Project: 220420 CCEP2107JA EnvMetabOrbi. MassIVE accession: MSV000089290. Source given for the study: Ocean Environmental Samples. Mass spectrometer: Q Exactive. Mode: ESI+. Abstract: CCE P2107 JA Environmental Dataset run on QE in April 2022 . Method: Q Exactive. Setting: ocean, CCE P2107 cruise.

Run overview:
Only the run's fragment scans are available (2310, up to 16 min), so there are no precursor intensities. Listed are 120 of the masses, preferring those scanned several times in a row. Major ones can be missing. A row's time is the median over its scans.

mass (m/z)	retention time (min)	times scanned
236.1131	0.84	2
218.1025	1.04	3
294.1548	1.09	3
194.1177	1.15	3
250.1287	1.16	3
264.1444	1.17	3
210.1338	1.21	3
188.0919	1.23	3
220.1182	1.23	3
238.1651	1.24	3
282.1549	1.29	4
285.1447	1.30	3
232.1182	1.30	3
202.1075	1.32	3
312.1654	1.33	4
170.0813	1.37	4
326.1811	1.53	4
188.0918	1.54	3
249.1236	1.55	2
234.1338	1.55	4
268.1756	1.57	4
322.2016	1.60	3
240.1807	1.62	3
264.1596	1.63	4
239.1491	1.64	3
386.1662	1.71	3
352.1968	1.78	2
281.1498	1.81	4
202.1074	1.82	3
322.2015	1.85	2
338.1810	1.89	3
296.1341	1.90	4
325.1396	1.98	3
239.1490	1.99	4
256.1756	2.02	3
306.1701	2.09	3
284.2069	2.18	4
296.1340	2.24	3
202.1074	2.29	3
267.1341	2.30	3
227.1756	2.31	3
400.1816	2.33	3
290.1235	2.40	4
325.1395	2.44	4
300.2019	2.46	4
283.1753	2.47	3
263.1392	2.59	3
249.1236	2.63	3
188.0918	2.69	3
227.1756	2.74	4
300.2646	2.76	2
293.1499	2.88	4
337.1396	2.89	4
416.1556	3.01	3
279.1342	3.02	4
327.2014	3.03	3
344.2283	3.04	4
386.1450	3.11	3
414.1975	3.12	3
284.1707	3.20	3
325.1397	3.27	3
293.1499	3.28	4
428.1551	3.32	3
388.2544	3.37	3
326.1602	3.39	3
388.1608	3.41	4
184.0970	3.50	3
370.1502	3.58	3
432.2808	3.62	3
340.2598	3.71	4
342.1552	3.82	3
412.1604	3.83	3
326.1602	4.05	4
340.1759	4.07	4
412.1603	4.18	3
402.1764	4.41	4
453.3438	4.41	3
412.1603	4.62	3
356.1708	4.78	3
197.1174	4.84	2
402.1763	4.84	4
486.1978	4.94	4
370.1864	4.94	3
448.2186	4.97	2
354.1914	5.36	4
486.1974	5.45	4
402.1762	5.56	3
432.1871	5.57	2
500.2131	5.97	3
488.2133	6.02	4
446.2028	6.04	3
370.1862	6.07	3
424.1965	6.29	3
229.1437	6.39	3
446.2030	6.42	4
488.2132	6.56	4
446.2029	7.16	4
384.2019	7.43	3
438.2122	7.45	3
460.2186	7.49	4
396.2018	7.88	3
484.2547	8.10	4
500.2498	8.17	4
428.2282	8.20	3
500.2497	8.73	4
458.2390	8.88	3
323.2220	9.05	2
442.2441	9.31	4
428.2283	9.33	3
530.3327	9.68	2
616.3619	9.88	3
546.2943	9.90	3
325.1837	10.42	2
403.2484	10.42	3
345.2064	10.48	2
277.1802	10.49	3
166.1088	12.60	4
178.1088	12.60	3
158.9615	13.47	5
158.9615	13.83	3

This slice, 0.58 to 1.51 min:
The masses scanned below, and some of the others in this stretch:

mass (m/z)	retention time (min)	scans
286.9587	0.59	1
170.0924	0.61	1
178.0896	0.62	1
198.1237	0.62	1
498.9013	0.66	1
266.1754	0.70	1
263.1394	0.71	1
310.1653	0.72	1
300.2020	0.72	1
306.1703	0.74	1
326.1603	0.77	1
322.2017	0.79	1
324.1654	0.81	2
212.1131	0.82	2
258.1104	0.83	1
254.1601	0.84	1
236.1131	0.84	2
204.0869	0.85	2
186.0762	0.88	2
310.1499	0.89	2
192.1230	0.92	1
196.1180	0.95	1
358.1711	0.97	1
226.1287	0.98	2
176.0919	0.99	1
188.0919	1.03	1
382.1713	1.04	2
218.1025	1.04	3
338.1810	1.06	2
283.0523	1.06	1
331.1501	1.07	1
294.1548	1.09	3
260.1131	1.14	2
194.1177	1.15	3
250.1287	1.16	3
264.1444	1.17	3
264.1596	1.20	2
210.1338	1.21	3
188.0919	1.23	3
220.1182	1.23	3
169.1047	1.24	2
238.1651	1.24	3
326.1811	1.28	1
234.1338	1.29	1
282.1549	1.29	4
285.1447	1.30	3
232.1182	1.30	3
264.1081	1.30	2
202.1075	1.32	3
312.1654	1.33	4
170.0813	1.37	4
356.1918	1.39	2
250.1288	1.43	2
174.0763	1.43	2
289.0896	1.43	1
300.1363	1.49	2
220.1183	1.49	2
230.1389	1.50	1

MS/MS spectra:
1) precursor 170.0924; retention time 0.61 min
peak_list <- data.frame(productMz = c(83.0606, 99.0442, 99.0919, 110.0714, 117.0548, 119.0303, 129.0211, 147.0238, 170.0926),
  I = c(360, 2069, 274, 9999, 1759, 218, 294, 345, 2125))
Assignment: C7H12N3O2+; most likely C7H11N3O2 as [M+H]+. No structure assigned.
Structure candidates for C7H11N3O2 [M+H]+, most likely first:
  Histidine methyl ester, COC(=O)C(N)Cc1c[nH]cn1 (30%)
  CC(=O)OC(N)Cc1cnc[nH]1 (in silico) (4%)
  other (66%)
Peaks:
  99.0442: C5H7O2+ (C2H5N3 lost)
  110.0714: C5H8N3+ (C2H4O2 lost)
  170.0926: precursor

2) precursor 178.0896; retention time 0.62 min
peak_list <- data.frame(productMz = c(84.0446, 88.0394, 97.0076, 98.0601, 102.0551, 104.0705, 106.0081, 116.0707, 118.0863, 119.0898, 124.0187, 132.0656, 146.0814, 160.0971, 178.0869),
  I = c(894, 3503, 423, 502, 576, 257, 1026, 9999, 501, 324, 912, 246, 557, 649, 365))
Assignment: The ion is C7H16NO2S+.
Structure candidates for C7H16NO2S [M]+, most likely first:
  (3-amino-4-methoxy-4-oxobutyl)-dimethylsulfanium, COC(=O)C(N)CC[S+](C)C (31%)
  other (69%)
Peaks:
  84.0446: C4H6NO+
  88.0394: C3H6NO2+ (C4H10S lost)
  98.0601: C5H8NO+
  102.0551: C4H8NO2+ (C3H8S lost)
  116.0707: C5H10NO2+ (C2H6S lost)
  118.0863: C5H12NO2+ (C2H4S lost)

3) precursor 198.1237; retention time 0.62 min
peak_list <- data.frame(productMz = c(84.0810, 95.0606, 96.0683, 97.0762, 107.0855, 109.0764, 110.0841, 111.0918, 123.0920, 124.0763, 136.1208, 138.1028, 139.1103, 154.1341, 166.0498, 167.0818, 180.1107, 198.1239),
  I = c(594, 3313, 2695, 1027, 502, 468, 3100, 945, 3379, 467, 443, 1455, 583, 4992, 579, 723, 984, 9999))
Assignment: The ion is C9H16N3O2+. Class: Carboxylic acids and derivatives.
Peaks:
  84.0810: C5H10N+
  95.0606: C5H7N2+
  97.0762: C5H9N2+
  107.0855: C8H11+ (CH5N3O2 lost)
  109.0764: C6H9N2+ (C3H7NO2 lost)
  111.0918: C6H11N2+ (C3H5NO2 lost)
  123.0920: C7H11N2+ (C2H5NO2 lost)
  124.0763: C7H10NO+ (C2H6N2O lost)
  138.1028: C7H12N3+ (C2H4O2 lost)
  154.1341: C8H16N3+ (CO2 lost)
  167.0818: C8H11N2O2+ (CH5N lost)
  198.1239: precursor

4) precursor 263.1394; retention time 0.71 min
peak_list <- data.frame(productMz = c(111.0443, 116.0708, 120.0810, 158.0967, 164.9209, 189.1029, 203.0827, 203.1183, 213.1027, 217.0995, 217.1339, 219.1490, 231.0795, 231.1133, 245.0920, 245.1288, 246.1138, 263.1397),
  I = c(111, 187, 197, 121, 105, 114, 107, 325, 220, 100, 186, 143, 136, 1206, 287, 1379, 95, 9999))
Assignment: The ion is C14H19N2O3+.
Peaks:
  111.0443: C6H7O2+
  116.0708: C5H10NO2+
  120.0810: C8H10N+
  158.0967: C11H12N+
  189.1029: C11H13N2O+ (C3H6O2 lost)
  203.0827: C11H11N2O2+ (C3H8O lost)
  203.1183: C12H15N2O+ (C2H4O2 lost)
  213.1027: C13H13N2O+
  217.1339: C13H17N2O+ (CH2O2 lost)
  219.1490: C13H19N2O+ (CO2 lost)
  231.1133: C13H15N2O2+ (CH4O lost)
  245.1288: C14H17N2O2+ (H2O lost)
  246.1138: C14H16NO3+ (NH3 lost)
  263.1397: precursor

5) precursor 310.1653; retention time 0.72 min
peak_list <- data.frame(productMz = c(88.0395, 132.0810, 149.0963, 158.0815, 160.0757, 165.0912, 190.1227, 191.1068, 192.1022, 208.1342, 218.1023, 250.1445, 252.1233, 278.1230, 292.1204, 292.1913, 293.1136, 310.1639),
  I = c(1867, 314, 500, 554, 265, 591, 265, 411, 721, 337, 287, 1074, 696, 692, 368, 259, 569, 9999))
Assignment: The ion is C16H24NO5+.
Peaks:
  88.0395: C3H6NO2+
  132.0810: C9H10N+
  149.0963: C10H13O+
  158.0815: C7H12NO3+
  160.0757: C10H10NO+
  165.0912: C10H13O2+
  190.1227: C12H16NO+
  191.1068: C12H15O2+
  192.1022: C11H14NO2+
  208.1342: C12H18NO2+
  218.1023: C9H16NO5+ (C7H8 lost)
  250.1445: C14H20NO3+ (C2H4O2 lost)
  252.1233: C13H18NO4+ (C3H6O lost)
  310.1639: precursor

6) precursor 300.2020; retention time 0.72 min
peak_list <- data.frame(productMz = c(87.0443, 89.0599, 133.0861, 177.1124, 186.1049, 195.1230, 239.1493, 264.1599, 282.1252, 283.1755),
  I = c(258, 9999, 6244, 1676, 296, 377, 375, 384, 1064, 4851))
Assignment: [M+NH4]+ of C12H26O7: Hexaethylene glycol, OCCOCCOCCOCCOCCOCCO, or an isomer much like it. Class: Organooxygen compounds.
Structure candidates for C12H26O7 [M+NH4]+, most likely first:
  Hexaethylene glycol, OCCOCCOCCOCCOCCOCCO (47%)
  other (53%)
Peaks:
  89.0599: C4H9O2+
  133.0861: C6H13O3+
  283.1755: C12H27O7+ (NH3 lost)

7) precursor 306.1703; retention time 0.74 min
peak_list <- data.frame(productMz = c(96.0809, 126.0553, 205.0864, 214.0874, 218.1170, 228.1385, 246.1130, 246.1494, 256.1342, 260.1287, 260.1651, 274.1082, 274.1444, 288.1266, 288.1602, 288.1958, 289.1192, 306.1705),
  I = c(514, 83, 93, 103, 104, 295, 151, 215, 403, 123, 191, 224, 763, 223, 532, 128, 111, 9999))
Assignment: The ion is C17H24NO4+.
Peaks:
  96.0809: C6H10N+
  126.0553: C6H8NO2+
  205.0864: C12H13O3+
  218.1170: C13H16NO2+ (C4H8O2 lost)
  228.1385: C15H18NO+ (C2H6O3 lost)
  246.1130: C14H16NO3+ (C3H8O lost)
  246.1494: C15H20NO2+ (C2H4O2 lost)
  256.1342: C16H18NO2+
  260.1287: C15H18NO3+ (C2H6O lost)
  260.1651: C16H22NO2+ (CH2O2 lost)
  274.1444: C16H20NO3+ (CH4O lost)
  288.1602: C17H22NO3+ (H2O lost)
  306.1705: precursor

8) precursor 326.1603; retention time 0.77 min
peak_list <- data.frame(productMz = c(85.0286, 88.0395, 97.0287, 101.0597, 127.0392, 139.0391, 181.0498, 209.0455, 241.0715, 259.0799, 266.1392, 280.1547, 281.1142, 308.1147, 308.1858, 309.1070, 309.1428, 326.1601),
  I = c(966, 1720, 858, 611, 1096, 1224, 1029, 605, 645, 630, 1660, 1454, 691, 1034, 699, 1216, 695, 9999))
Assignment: C16H24NO6+; most likely C16H23NO6 as [M+H]+. No structure assigned.
Peaks:
  85.0286: C4H5O2+
  88.0395: C3H6NO2+
  97.0287: C5H5O2+
  101.0597: C5H9O2+
  127.0392: C6H7O3+
  139.0391: C7H7O3+
  181.0498: C9H9O4+
  209.0455: C10H9O5+
  241.0715: C11H13O6+ (C5H11N lost)
  266.1392: C14H20NO4+ (C2H4O2 lost)
  280.1547: C15H22NO4+ (CH2O2 lost)
  326.1601: precursor

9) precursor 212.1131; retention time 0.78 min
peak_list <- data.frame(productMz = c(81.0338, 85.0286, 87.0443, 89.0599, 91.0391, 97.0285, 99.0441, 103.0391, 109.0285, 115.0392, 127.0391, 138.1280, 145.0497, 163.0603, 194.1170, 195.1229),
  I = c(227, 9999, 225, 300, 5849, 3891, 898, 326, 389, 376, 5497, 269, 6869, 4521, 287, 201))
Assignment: Tentatively Methyl beta-galactoside, COC1OC(CO)C(O)C(O)C1O or a related isomer (C7H14O6, [M+NH4]+). Class: Organooxygen compounds.
Peaks:
  85.0286: C4H5O2+
  91.0391: C3H7O3+
  97.0285: C5H5O2+
  99.0441: C5H7O2+
  127.0391: C6H7O3+
  145.0497: C6H9O4+
  163.0603: C6H11O5+

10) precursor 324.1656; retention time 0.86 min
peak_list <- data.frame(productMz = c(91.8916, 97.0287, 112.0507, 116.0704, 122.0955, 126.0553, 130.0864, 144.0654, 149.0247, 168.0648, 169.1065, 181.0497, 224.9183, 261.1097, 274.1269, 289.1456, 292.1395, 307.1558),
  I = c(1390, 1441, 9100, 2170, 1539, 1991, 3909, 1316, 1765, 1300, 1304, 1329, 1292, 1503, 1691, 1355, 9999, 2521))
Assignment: C13H26NO8+; most likely C13H25NO8 as [M+H]+. No structure assigned. A better scan would help confirm this.
Peaks:
  97.0287: C5H5O2+
  116.0704: C5H10NO2+
  126.0553: C6H8NO2+
  130.0864: C6H12NO2+
  144.0654: C6H10NO3+
  168.0648: C8H10NO3+
  292.1395: C12H22NO7+ (CH4O lost)

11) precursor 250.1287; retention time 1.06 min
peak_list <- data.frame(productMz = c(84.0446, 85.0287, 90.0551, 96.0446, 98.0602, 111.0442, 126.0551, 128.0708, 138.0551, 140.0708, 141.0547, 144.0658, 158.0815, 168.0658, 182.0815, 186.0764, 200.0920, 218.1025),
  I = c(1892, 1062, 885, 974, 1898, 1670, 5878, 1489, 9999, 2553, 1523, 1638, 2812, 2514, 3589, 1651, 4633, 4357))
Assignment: Tentatively COC1OC(CO)C(OC)C(O)C1NC(C)=O or a related isomer (C10H19NO6, [M+H]+). Class: Organooxygen compounds.
Peaks:
  84.0446: C4H6NO+
  85.0287: C4H5O2+
  90.0551: C3H8NO2+
  96.0446: C5H6NO+
  98.0602: C5H8NO+
  111.0442: C6H7O2+
  126.0551: C6H8NO2+
  128.0708: C6H10NO2+
  138.0551: C7H8NO2+
  140.0708: C7H10NO2+
  141.0547: C7H9O3+
  144.0658: C6H10NO3+
  158.0815: C7H12NO3+ (C3H8O3 lost)
  168.0658: C8H10NO3+
  182.0815: C9H12NO3+
  186.0764: C8H12NO4+
  200.0920: C9H14NO4+
  218.1025: C9H16NO5+ (CH4O lost)

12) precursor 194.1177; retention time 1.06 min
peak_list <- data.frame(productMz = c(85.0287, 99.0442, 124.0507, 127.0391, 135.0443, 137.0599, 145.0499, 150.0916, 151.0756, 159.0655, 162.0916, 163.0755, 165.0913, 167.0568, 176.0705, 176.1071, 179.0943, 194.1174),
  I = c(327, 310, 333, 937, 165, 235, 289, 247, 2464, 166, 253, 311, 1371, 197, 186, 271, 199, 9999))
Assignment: Neutral losses: H2O to 176.1071, CH5N to 163.0755, CH4O to 162.0916. Small ions: 165.0913 C10H13O2+, 151.0756 C9H11O2+, 150.0916 C9H12NO+, 137.0599 C8H9O2+, 124.0507 C5H6N3O+, 99.0442 C5H7O2+, 85.0287 C4H5O2+.

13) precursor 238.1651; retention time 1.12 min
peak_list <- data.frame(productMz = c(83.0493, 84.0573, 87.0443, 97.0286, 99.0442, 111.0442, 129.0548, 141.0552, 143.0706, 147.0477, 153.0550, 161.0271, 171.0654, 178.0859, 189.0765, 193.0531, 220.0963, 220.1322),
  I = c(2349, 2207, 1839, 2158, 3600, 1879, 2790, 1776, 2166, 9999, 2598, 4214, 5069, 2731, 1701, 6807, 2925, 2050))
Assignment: Ion formula probably C10H24NO5+. Another ion of the same compound would help confirm this.

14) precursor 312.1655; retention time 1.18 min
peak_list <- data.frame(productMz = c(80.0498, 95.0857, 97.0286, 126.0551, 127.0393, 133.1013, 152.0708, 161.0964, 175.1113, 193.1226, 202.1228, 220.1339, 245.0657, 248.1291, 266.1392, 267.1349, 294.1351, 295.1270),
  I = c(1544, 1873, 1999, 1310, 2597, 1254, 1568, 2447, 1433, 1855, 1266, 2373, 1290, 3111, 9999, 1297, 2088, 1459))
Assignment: The ion is C12H26NO8+. Another ion of the same compound would help confirm this.

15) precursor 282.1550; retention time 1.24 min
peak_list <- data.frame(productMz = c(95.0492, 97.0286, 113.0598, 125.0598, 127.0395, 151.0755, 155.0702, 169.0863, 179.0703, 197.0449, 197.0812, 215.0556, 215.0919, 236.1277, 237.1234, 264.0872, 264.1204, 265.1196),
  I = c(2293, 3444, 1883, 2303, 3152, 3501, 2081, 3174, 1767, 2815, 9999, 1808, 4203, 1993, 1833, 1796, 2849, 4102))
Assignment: Ion formula probably C11H24NO7+.
Peaks:
  95.0492: C6H7O+
  97.0286: C5H5O2+
  113.0598: C6H9O2+
  125.0598: C7H9O2+
  127.0395: C6H7O3+
  151.0755: C9H11O2+
  155.0702: C8H11O3+
  169.0863: C9H13O3+
  179.0703: C10H11O3+
  197.0812: C10H13O4+
  215.0919: C10H15O5+

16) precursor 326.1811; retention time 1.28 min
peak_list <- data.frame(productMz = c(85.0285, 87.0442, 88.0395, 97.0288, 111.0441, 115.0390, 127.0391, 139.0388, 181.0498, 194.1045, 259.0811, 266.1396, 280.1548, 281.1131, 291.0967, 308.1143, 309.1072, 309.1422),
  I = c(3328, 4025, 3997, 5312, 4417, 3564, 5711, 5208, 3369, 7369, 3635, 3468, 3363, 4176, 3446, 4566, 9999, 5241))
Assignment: Ion formula probably C13H28NO8+. The call may need more than this one scan.

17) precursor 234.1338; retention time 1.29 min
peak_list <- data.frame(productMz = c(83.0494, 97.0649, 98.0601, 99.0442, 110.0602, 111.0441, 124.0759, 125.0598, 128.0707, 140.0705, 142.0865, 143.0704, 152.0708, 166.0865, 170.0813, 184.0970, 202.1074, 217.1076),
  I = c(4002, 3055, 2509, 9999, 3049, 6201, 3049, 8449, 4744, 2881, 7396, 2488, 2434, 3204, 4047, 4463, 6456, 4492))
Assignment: Tentatively N-(4-hydroxy-2,5-dimethoxy-6-methyloxan-3-yl)acetamide, COC1OC(C)C(OC)C(O)C1NC(C)=O or a related isomer (C10H19NO5, [M+H]+). Class: Organooxygen compounds.
Peaks:
  83.0494: C5H7O+
  97.0649: C6H9O+
  98.0601: C5H8NO+
  99.0442: C5H7O2+
  110.0602: C6H8NO+
  111.0441: C6H7O2+
  124.0759: C7H10NO+
  125.0598: C7H9O2+
  128.0707: C6H10NO2+
  140.0705: C7H10NO2+
  142.0865: C7H12NO2+ (C3H8O3 lost)
  143.0704: C7H11O3+ (C3H9NO2 lost)
  152.0708: C8H10NO2+
  166.0865: C9H12NO2+
  170.0813: C8H12NO3+
  184.0970: C9H14NO3+
  202.1074: C9H16NO4+ (CH4O lost)
  217.1076: C10H17O5+ (NH3 lost)

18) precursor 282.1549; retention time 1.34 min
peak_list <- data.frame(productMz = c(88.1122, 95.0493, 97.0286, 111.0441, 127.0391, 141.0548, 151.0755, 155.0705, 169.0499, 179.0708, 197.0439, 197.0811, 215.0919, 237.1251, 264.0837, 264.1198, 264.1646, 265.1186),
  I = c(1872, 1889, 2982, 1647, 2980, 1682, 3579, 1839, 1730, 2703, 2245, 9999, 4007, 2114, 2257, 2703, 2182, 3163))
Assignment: Ion formula probably C11H24NO7+.
Peaks:
  95.0493: C6H7O+
  97.0286: C5H5O2+
  111.0441: C6H7O2+
  127.0391: C6H7O3+
  141.0548: C7H9O3+
  151.0755: C9H11O2+
  155.0705: C8H11O3+
  169.0499: C8H9O4+
  179.0708: C10H11O3+
  197.0811: C10H13O4+
  215.0919: C10H15O5+

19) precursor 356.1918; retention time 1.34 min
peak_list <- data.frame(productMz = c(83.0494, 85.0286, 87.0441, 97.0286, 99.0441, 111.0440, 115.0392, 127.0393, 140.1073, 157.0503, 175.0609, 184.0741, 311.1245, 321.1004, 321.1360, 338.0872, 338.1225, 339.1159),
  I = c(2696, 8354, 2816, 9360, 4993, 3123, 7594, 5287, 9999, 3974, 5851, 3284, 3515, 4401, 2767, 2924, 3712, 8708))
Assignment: Small ions: 140.1073 C8H14NO+, 127.0393 C6H7O3+, 115.0392 C5H7O3+, 111.0440 C6H7O2+, 99.0441 C5H7O2+, 97.0286 C5H5O2+, 87.0441 C4H7O2+, 85.0286 C4H5O2+, 83.0494 C5H7O+.

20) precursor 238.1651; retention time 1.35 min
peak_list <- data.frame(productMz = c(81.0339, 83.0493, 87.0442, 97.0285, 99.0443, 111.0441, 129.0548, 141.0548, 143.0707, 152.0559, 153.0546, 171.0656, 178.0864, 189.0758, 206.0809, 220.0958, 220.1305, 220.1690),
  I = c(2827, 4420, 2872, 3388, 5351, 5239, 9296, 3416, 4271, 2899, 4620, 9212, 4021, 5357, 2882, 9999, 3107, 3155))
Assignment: Unknown.

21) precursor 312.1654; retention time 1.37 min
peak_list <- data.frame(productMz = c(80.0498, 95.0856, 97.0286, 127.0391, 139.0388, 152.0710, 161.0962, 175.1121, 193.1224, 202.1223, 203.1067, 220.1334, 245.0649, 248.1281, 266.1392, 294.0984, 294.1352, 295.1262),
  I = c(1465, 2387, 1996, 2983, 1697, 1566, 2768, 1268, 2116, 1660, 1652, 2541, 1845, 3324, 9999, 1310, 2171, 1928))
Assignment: Ion formula probably C12H26NO8+. Another ion of the same compound would help confirm this.

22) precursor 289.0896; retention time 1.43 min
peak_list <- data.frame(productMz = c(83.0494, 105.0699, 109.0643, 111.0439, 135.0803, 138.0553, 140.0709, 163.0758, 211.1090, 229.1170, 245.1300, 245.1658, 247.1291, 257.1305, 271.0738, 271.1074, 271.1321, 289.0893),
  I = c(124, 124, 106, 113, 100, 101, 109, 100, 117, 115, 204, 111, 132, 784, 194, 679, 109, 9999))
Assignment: Small ions: 140.0709 C7H10NO2+, 138.0553 C7H8NO2+, 135.0803 C9H11O+, 111.0439 C6H7O2+, 105.0699 C8H9+, 83.0494 C5H7O+.

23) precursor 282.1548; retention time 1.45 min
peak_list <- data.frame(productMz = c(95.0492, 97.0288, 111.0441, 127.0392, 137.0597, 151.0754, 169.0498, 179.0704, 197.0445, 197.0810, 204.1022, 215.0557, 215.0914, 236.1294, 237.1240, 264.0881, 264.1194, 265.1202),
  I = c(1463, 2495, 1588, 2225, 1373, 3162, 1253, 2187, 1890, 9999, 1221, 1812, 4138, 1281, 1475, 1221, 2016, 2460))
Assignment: Ion formula probably C11H24NO7+.
Peaks:
  95.0492: C6H7O+
  97.0288: C5H5O2+
  111.0441: C6H7O2+
  127.0392: C6H7O3+
  137.0597: C8H9O2+
  151.0754: C9H11O2+
  169.0498: C8H9O4+
  179.0704: C10H11O3+
  197.0810: C10H13O4+
  215.0914: C10H15O5+

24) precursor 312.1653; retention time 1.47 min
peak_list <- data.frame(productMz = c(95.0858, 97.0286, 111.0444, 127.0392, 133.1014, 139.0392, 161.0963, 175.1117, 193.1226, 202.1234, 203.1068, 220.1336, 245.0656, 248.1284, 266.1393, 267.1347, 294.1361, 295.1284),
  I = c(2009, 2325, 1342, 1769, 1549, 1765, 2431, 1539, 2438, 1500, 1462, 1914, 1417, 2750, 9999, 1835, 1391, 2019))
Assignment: Ion formula probably C12H26NO8+. Another ion of the same compound would help confirm this.

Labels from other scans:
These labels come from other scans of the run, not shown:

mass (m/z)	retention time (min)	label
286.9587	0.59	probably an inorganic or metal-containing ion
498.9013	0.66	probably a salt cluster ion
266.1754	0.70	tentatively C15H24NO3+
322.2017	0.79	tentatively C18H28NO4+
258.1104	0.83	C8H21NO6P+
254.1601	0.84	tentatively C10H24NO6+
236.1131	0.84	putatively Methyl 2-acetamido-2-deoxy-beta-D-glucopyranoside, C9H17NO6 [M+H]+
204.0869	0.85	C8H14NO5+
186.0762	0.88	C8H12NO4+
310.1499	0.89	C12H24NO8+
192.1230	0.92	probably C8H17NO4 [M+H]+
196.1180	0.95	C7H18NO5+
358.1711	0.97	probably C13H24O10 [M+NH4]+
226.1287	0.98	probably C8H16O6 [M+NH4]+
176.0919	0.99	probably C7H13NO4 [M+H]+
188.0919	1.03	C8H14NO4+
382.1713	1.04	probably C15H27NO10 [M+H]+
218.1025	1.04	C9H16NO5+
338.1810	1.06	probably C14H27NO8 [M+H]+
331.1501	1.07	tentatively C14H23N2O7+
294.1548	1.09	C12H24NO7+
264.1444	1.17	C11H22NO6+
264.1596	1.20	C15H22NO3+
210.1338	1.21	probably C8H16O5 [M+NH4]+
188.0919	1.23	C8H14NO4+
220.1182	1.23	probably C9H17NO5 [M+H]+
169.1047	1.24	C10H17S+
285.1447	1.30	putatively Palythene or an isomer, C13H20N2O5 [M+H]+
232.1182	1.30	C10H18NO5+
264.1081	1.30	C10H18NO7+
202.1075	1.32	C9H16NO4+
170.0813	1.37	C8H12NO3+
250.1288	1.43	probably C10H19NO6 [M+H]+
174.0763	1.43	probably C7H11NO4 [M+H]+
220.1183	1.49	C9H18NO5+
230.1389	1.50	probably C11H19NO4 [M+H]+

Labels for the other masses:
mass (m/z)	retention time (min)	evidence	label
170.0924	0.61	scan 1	probably C7H11N3O2 [M+H]+
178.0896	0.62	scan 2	C7H16NO2S+
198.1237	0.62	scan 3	C9H16N3O2+
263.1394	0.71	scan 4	C14H19N2O3+
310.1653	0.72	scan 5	C16H24NO5+
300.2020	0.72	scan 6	Hexaethylene glycol or an isomer, C12H26O7 [M+NH4]+, usually a lab contaminant
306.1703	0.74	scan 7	C17H24NO4+
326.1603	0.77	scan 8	probably C16H23NO6 [M+H]+
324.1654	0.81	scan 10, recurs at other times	probably C13H25NO8 [M+H]+ (perhaps background, or a peak's tail)
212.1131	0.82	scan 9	tentatively Methyl beta-galactoside or an isomer, C7H14O6 [M+NH4]+
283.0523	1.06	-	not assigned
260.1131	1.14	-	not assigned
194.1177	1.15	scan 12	not assigned
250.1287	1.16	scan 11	tentatively COC1OC(CO)C(OC)C(O)C1NC(C)=O or an isomer, C10H19NO6 [M+H]+
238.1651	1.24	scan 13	tentatively C10H24NO5+
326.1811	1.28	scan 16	tentatively C13H28NO8+
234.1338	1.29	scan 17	tentatively N-(4-hydroxy-2,5-dimethoxy-6-methyloxan-3-yl)acetamide or an isomer, C10H19NO5 [M+H]+
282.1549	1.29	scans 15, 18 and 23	tentatively C11H24NO7+
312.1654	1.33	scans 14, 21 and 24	probably C12H26NO8+
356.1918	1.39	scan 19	not assigned
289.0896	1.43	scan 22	not assigned
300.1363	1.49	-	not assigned